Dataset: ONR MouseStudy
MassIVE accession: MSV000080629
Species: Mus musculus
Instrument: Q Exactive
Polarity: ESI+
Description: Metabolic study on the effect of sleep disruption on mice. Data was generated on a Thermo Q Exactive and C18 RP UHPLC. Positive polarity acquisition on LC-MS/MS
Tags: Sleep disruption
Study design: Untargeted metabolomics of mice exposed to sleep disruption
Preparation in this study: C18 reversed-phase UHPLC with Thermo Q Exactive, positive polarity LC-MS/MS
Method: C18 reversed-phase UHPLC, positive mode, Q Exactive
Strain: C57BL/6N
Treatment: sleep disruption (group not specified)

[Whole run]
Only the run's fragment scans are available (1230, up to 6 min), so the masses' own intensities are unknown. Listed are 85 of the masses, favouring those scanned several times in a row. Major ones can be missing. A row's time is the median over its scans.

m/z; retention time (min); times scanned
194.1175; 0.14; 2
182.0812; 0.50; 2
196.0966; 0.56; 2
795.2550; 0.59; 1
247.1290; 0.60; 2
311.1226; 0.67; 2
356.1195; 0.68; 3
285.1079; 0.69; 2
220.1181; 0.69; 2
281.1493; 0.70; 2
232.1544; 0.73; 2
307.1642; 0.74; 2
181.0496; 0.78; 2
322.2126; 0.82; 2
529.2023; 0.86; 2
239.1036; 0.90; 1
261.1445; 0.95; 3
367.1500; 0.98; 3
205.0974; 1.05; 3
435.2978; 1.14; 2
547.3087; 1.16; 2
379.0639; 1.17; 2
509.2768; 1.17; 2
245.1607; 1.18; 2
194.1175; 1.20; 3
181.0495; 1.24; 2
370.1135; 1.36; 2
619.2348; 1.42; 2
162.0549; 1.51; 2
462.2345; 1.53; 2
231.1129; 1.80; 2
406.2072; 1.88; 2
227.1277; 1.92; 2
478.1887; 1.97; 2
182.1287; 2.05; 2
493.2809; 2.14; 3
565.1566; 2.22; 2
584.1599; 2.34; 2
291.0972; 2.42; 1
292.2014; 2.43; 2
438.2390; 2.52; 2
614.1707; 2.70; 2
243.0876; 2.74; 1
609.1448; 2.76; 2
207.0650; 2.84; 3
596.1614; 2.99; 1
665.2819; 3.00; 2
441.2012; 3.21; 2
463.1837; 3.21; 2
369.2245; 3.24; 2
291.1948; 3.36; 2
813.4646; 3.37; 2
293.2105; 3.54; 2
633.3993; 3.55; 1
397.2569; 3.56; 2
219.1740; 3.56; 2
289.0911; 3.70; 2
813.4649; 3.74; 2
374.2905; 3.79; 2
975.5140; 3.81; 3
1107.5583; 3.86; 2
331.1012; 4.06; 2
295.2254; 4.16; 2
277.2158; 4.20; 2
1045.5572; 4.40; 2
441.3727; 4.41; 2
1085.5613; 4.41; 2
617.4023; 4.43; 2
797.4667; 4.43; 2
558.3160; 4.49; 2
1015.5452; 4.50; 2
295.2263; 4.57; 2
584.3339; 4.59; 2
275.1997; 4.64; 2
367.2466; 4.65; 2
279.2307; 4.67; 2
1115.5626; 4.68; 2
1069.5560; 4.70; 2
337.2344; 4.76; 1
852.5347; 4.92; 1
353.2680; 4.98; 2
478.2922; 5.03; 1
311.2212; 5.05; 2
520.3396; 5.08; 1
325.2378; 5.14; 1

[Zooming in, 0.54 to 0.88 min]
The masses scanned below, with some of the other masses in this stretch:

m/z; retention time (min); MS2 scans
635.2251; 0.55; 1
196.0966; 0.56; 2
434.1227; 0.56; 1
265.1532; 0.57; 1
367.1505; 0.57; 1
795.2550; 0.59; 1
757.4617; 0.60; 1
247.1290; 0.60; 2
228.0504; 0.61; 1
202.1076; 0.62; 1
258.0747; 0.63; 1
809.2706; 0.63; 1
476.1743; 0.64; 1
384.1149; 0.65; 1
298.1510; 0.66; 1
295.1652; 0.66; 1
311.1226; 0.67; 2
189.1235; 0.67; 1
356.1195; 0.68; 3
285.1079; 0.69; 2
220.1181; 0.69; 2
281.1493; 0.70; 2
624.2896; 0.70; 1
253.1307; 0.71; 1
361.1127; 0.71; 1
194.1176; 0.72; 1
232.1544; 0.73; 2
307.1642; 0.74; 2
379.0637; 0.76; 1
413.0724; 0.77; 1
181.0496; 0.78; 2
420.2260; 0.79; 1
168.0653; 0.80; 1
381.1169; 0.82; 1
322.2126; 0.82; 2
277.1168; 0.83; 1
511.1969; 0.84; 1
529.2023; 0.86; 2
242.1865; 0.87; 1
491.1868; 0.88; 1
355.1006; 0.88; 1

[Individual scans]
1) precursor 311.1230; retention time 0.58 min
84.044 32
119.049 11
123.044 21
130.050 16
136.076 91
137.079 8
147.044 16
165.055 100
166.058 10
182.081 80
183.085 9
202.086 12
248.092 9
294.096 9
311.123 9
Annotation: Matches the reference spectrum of Glutamyltyrosine. Formula C14H18N2O6, ion [M+H]+, structure NC(CCC(O)=NC(Cc1ccc(O)cc1)C(=O)O)C(=O)O.
Assigned peaks: 84.044 = C4H6NO+ | 119.049 = C8H7O+ | 123.044 = C7H7O2+ | 130.050 = C5H8NO3+ | 136.076 = C8H10NO+ tyrosine immonium | 147.044 = C9H7O2+ | 165.055 = C9H9O3+ (piece *C(Cc1ccc(O)cc1)C(=O)O) | 182.081 = C9H12NO3+ | 202.086 = C12H12NO2+ | 248.092 = C13H14NO4+ (CH5NO2 lost) | 294.096 = C14H16NO6+ (NH3 lost) | 311.123 = C14H19N2O6+ (precursor)

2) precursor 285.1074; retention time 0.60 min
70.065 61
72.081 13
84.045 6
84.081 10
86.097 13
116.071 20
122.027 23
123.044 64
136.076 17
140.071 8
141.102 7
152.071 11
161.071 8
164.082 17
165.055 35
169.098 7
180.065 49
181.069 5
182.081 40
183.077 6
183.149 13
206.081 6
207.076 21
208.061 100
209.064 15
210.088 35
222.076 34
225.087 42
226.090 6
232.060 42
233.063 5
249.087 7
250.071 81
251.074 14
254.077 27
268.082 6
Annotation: Ion formula probably C12H17N2O6+.
Assigned peaks: 70.065 = C4H8N+ | 72.081 = C4H10N+ | 84.045 = C4H6NO+ | 84.081 = C5H10N+ | 86.097 = C5H12N+ | 116.071 = C5H10NO2+ | 123.044 = C7H7O2+ | 136.076 = C8H10NO+ | 140.071 = C7H10NO2+ | 141.102 = C7H13N2O+ | 152.071 = C8H10NO2+ | 161.071 = C9H9N2O+ | 165.055 = C9H9O3+ | 169.098 = C8H13N2O2+ | 180.065 = C9H10NO3+ | 182.081 = C9H12NO3+ | 183.077 = C8H11N2O3+ | 206.081 = C11H12NO3+ (CH5NO3 lost) | 207.076 = C10H11N2O3+ (C2H6O3 lost) | 208.061 = C10H10NO4+ (C2H7NO2 lost) | 210.088 = C11H14O4+• | 222.076 = C11H12NO4+ (CH5NO2 lost) | 225.087 = C10H13N2O4+ (C2H4O2 lost) | 232.060 = C12H10NO4+ (2 H2O + NH3 lost) | 249.087 = C12H13N2O4+ (2 H2O lost) | 250.071 = C12H12NO5+ (H2O + NH3 lost) | 268.082 = C12H14NO6+ (NH3 lost)

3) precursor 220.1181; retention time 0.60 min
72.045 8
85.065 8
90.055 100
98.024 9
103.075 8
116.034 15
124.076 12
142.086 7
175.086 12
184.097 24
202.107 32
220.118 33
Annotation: [M+H]+ of pantothenic acid (C9H17NO5); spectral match. O=C(O)CCNC(=O)C(O)C(C)(C)CO.
Assigned peaks: 72.045 = C3H6NO+ | 85.065 = C5H9O+ | 90.055 = C3H8NO2+ | 98.024 = C4H4NO2+ | 103.075 = C5H11O2+ (piece *C(O)C(C)(C)CO) | 116.034 = C4H6NO3+ (piece *C(=O)NCCC(=O)O) | 124.076 = C7H10NO+ | 142.086 = C7H12NO2+ (C2H6O3 lost) | 184.097 = C9H14NO3+ (2 H2O lost) | 202.107 = C9H16NO4+ (H2O lost) | 220.118 = C9H18NO5+ (precursor)

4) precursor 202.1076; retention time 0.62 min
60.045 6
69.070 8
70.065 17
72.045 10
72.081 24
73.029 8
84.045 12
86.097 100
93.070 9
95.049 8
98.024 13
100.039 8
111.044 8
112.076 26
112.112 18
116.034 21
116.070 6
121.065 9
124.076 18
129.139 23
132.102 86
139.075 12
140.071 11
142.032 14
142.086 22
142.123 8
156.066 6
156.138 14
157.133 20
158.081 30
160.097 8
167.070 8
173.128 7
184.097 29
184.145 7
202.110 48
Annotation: Composition C9H16NO4+; not identified further.
Assigned peaks: 60.045 = C2H6NO+ | 69.070 = C5H9+ | 70.065 = C4H8N+ | 72.045 = C3H6NO+ | 72.081 = C4H10N+ | 73.029 = C3H5O2+ | 84.045 = C4H6NO+ | 86.097 = C5H12N+ | 93.070 = C7H9+ | 95.049 = C6H7O+ | 98.024 = C4H4NO2+ | 100.039 = C4H6NO2+ | 111.044 = C6H7O2+ (C3H9NO2 lost) | 112.076 = C6H10NO+ (C3H6O3 lost) | 112.112 = C7H14N+ (C2H2O4 lost) | 116.034 = C4H6NO3+ (C5H10O lost) | 116.070 = C5H10NO2+ (C4H6O2 lost) | 121.065 = C8H9O+ | 124.076 = C7H10NO+ (C2H6O3 lost) | 132.102 = C6H14NO2+ (C3H2O2 lost) | 139.075 = C8H11O2+ (CH5NO2 lost) | 140.071 = C7H10NO2+ (C2H6O2 lost) | 142.086 = C7H12NO2+ (C2H4O2 lost) | 156.066 = C7H10NO3+ (C2H6O lost) | 158.081 = C7H12NO3+ (C2H4O lost) | 160.097 = C7H14NO3+ (C2H2O lost) | 167.070 = C9H11O3+ (H2O + NH3 lost) | 184.097 = C9H14NO3+ (H2O lost) | 202.110 = C9H16NO4+ (precursor)

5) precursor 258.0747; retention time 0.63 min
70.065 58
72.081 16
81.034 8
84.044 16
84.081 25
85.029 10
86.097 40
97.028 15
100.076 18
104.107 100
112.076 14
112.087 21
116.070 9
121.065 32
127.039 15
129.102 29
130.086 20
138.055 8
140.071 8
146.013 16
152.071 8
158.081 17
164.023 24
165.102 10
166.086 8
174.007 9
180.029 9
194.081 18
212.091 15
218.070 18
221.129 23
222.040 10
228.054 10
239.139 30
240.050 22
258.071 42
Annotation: Appears at about the same time as scan 3, and the two masses fit one molecule, C9H17NO5, as [M+H]+ there and [M+K]+ here. Going by this scan only: Ion formula probably C14H12NO4+. The call may need more than this one scan.

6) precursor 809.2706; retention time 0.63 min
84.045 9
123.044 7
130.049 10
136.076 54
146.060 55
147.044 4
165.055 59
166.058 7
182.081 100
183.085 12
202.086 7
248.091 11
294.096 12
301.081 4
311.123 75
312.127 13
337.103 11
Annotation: Low-mass fragments fit 130.049 C5H8NO3+, 84.045 C4H6NO+.

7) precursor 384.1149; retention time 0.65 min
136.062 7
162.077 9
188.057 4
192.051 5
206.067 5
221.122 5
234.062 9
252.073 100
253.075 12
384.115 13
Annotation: Putatively S-N6-succinyladenosine (C14H17N5O8, [M+H]+): O=C(O)CC(Nc1ncnc2c1ncn2C1OC(CO)C(O)C1O)C(=O)O A positional isomer or stereoisomer could give the same spectrum.
Assigned peaks: 136.062 = C5H6N5+ protonated adenine | 162.077 = C7H8N5+ | 188.057 = C8H6N5O+ | 252.073 = C9H10N5O4+ (piece *n1cnc2c(NC(CC(=O)O)C(=O)O)ncnc21) | 384.115 = C14H18N5O8+ (precursor)

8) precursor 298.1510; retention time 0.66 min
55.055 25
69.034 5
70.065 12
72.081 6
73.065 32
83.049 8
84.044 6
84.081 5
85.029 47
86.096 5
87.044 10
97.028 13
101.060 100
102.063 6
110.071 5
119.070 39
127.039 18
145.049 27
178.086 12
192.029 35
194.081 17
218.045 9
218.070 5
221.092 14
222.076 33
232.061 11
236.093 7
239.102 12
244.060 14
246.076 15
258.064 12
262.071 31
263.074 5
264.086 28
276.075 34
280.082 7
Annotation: Low-mass fragments fit 119.070 C5H11O3+, 87.044 C4H7O2+, 85.029 C4H5O2+, 84.081 C5H10N+, 84.044 C4H6NO+, 73.065 C4H9O+, 72.081 C4H10N+, 70.065 C4H8N+, 55.055 C4H7+.

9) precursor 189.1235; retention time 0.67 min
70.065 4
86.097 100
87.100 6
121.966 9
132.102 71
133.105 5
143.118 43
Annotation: Composition C8H17N2O3+; not identified further.
Assigned peaks: 70.065 = C4H8N+ | 86.097 = C5H12N+ | 132.102 = C6H14NO2+ (C2H3NO lost) | 143.118 = C7H15N2O+ (CH2O2 lost)

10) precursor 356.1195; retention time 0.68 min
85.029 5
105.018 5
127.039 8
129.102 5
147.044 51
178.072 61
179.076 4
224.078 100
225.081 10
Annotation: C13H18N5O7+; most likely C13H17N5O7 as [M+H]+. No structure assigned. Likely class: Purine nucleosides.
Possible structures for C13H17N5O7 [M+H]+ (probability): CC(Nc1nc(O)c2ncn(C3OC(CO)C(O)C3O)c2n1)C(=O)O, p=0.15 | none of these, p=0.85
Assigned peaks: 85.029 = C4H5O2+ | 105.018 = C3H5O4+ | 127.039 = C6H7O3+ | 129.102 = C6H13N2O+ | 147.044 = C9H7O2+ | 178.072 = C7H8N5O+ | 224.078 = C8H10N5O3+

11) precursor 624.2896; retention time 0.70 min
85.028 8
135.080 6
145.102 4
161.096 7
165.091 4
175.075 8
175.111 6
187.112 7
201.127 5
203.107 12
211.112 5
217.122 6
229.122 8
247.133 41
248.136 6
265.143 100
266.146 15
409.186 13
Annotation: Ion formula probably C27H46NO15+.
Assigned peaks: 85.028 = C4H5O2+ | 135.080 = C9H11O+ | 145.102 = C11H13+ | 161.096 = C11H13O+ | 165.091 = C10H13O2+ | 175.075 = C11H11O2+ | 175.111 = C12H15O+ | 187.112 = C13H15O+ | 201.127 = C14H17O+ | 203.107 = C13H15O2+ | 211.112 = C15H15O+ | 217.122 = C14H17O2+ | 229.122 = C15H17O2+ | 247.133 = C15H19O3+ | 265.143 = C15H21O4+

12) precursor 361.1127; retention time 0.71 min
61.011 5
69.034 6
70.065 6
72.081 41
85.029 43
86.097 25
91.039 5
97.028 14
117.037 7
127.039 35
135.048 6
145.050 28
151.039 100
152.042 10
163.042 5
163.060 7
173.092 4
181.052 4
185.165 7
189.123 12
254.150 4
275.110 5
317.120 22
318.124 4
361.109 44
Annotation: Low-mass fragments fit 86.097 C5H12N+, 85.029 C4H5O2+, 72.081 C4H10N+, 70.065 C4H8N+, 69.034 C4H5O+. Possible markers: 86.097 (leucine or isoleucine immonium).

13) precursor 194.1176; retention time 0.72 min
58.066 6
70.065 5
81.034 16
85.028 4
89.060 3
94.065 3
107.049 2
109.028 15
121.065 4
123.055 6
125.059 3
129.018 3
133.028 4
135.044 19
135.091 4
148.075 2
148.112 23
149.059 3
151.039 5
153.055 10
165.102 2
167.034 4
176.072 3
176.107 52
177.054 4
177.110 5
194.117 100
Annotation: Composition C11H16NO2+; not identified further.
Assigned peaks: 58.066 = C3H8N+ | 70.065 = C4H8N+ | 81.034 = C5H5O+ | 85.028 = C4H5O2+ | 94.065 = C6H8N+ | 107.049 = C7H7O+ (C4H9NO lost) | 109.028 = C6H5O2+ (C5H11N lost) | 121.065 = C8H9O+ (C3H7NO lost) | 125.059 = C7H9O2+ (C4H7N lost) | 135.044 = C8H7O2+ (C3H9N lost) | 148.075 = C9H10NO+ (C2H6O lost) | 148.112 = C10H14N+ (CH2O2 lost) | 149.059 = C9H9O2+ (C2H7N lost) | 176.107 = C11H14NO+ (H2O lost) | 194.117 = C11H16NO2+ (precursor)

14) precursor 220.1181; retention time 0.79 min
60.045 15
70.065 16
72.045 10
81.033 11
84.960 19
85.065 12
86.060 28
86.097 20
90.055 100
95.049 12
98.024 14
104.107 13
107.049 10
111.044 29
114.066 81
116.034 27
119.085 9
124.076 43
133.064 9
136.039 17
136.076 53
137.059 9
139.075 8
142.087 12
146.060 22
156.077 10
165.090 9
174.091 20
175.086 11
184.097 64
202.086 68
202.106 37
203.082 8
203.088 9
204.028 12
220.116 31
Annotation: [M+H]+ of C9H17NO5, probably pantothenic acid, CC(C)(CO)C(O)C(=O)NCCC(=O)O.
Possible structures for C9H17NO5 [M+H]+ (probability): pantothenic acid, CC(C)(CO)C(O)C(=O)NCCC(=O)O, p=0.82 | 3-[(2,5-dihydroxy-4-methylpentanoyl)amino]propanoic acid, CC(CO)CC(O)C(=O)NCCC(=O)O, p=0.03 | 3-[(2,4-dihydroxy-4-methylpentanoyl)amino]propanoic acid, CC(C)(O)CC(O)C(=O)NCCC(=O)O, p=0.03 | none of these, p=0.12
Assigned peaks: 60.045 = C2H6NO+ | 70.065 = C4H8N+ | 72.045 = C3H6NO+ | 81.033 = C5H5O+ | 85.065 = C5H9O+ | 86.060 = C4H8NO+ | 86.097 = C5H12N+ | 90.055 = C3H8NO2+ | 95.049 = C6H7O+ | 98.024 = C4H4NO2+ | 104.107 = C5H14NO+ | 107.049 = C7H7O+ | 111.044 = C6H7O2+ | 116.034 = C4H6NO3+ (piece *C(=O)NCCC(=O)O) | 124.076 = C7H10NO+ | 136.039 = C7H6NO2+ | 136.076 = C8H10NO+ | 137.059 = C8H9O2+ | 139.075 = C8H11O2+ | 142.087 = C7H12NO2+ (C2H6O3 lost) | 184.097 = C9H14NO3+ (2 H2O lost) | 202.106 = C9H16NO4+ (H2O lost) | 220.116 = C9H18NO5+ (precursor)

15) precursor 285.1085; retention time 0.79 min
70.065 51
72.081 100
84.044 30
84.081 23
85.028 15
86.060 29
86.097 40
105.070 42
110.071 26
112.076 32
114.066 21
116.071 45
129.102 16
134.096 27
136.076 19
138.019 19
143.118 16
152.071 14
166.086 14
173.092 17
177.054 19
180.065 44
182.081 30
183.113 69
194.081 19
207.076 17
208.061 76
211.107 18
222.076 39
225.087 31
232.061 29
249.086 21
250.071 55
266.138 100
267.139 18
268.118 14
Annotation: Ion formula probably C12H17N2O6+. This scan alone may not settle the call.
Assigned peaks: 70.065 = C4H8N+ | 72.081 = C4H10N+ | 84.044 = C4H6NO+ | 84.081 = C5H10N+ | 85.028 = C4H5O2+ | 86.060 = C4H8NO+ | 86.097 = C5H12N+ | 105.070 = C8H9+ | 112.076 = C6H10NO+ | 116.071 = C5H10NO2+ | 129.102 = C6H13N2O+ | 134.096 = C9H12N+ | 136.076 = C8H10NO+ | 138.019 = C6H4NO3+ | 152.071 = C8H10NO2+ | 166.086 = C9H12NO2+ | 173.092 = C7H13N2O3+ | 177.054 = C10H9O3+ | 180.065 = C9H10NO3+ | 182.081 = C9H12NO3+ | 183.113 = C9H15N2O2+ | 194.081 = C10H12NO3+ (C2H5NO3 lost) | 207.076 = C10H11N2O3+ (C2H6O3 lost) | 208.061 = C10H10NO4+ (C2H7NO2 lost) | 211.107 = C10H15N2O3+ (C2H2O3 lost) | 222.076 = C11H12NO4+ (CH5NO2 lost) | 225.087 = C10H13N2O4+ (C2H4O2 lost) | 232.061 = C12H10NO4+ (2 H2O + NH3 lost) | 249.086 = C12H13N2O4+ (2 H2O lost) | 250.071 = C12H12NO5+ (H2O + NH3 lost)

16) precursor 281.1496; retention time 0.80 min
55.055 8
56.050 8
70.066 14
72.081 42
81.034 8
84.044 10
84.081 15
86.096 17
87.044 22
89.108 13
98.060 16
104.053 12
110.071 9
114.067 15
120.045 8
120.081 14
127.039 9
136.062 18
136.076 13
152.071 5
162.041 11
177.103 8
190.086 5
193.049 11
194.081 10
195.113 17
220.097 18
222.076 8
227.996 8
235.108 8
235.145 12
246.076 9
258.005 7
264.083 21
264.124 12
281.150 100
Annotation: C14H21N2O4+; most likely C14H20N2O4 as [M+H]+. No structure assigned.
Assigned peaks: 55.055 = C4H7+ | 56.050 = C3H6N+ | 70.066 = C4H8N+ | 72.081 = C4H10N+ | 81.034 = C5H5O+ | 84.044 = C4H6NO+ | 84.081 = C5H10N+ | 86.096 = C5H12N+ | 87.044 = C4H7O2+ | 89.108 = C4H13N2+ | 98.060 = C5H8NO+ | 120.045 = C7H6NO+ | 120.081 = C8H10N+ | 127.039 = C6H7O3+ | 136.076 = C8H10NO+ | 152.071 = C8H10NO2+ | 177.103 = C10H13N2O+ | 190.086 = C11H12NO2+ (C3H9NO2 lost) | 193.049 = C10H9O4+ (C4H12N2 lost) | 194.081 = C10H12NO3+ (C4H9NO lost) | 195.113 = C10H15N2O2+ (C4H6O2 lost) | 220.097 = C12H14NO3+ (C2H7NO lost) | 222.076 = C11H12NO4+ (C3H9N lost) | 235.108 = C12H15N2O3+ (C2H6O lost) | 235.145 = C13H19N2O2+ (CH2O2 lost) | 264.124 = C14H18NO4+ (NH3 lost) | 281.150 = C14H21N2O4+ (precursor)

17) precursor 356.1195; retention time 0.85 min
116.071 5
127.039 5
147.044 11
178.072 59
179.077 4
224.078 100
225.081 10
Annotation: C13H18N5O7+; most likely C13H17N5O7 as [M+H]+. No structure assigned.
Possible structures for C13H17N5O7 [M+H]+ (probability): CC(Nc1nc(O)c2ncn(C3OC(CO)C(O)C3O)c2n1)C(=O)O, p=0.15 | none of these, p=0.85
Assigned peaks: 116.071 = C5H10NO2+ | 127.039 = C6H7O3+ | 147.044 = C9H7O2+ | 178.072 = C7H8N5O+ | 224.078 = C8H10N5O3+

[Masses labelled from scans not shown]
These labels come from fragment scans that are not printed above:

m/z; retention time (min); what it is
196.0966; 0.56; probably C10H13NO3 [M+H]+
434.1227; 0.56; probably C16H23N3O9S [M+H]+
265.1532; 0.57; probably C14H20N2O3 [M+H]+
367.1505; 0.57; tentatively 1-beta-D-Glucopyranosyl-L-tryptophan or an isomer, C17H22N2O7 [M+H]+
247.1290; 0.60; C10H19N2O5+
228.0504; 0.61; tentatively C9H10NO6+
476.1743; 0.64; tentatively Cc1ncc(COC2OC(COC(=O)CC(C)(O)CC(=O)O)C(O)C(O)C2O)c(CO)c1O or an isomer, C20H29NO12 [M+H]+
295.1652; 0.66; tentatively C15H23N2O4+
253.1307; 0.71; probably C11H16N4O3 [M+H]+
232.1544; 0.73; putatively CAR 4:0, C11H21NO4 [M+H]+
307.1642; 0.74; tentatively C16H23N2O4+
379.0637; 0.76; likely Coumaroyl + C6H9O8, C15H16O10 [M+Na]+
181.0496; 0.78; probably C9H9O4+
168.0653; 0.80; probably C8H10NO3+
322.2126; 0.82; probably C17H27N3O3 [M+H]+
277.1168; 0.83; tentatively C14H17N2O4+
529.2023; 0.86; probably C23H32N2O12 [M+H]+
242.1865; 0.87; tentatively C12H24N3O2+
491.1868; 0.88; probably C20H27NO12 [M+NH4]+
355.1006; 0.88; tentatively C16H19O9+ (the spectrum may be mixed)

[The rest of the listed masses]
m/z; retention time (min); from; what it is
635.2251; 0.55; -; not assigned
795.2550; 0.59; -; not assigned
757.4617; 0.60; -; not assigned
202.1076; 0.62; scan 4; C9H16NO4+
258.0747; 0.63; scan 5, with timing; tentatively C14H12NO4+, though it may just be [M+K]+ of the molecule that gives 220.1181 (putatively pantothenic acid)
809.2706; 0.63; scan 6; not assigned
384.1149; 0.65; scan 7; putatively S-N6-succinyladenosine, C14H17N5O8 [M+H]+
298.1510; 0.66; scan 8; not assigned
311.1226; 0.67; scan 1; putatively Glutamyltyrosine, C14H18N2O6 [M+H]+
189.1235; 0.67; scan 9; C8H17N2O3+
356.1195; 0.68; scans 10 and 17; probably C13H17N5O7 [M+H]+
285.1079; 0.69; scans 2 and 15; tentatively C12H17N2O6+
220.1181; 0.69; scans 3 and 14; putatively pantothenic acid, C9H17NO5 [M+H]+
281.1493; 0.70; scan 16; probably C14H20N2O4 [M+H]+
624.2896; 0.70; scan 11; tentatively C27H46NO15+
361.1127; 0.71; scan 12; not assigned
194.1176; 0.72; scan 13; C11H16NO2+
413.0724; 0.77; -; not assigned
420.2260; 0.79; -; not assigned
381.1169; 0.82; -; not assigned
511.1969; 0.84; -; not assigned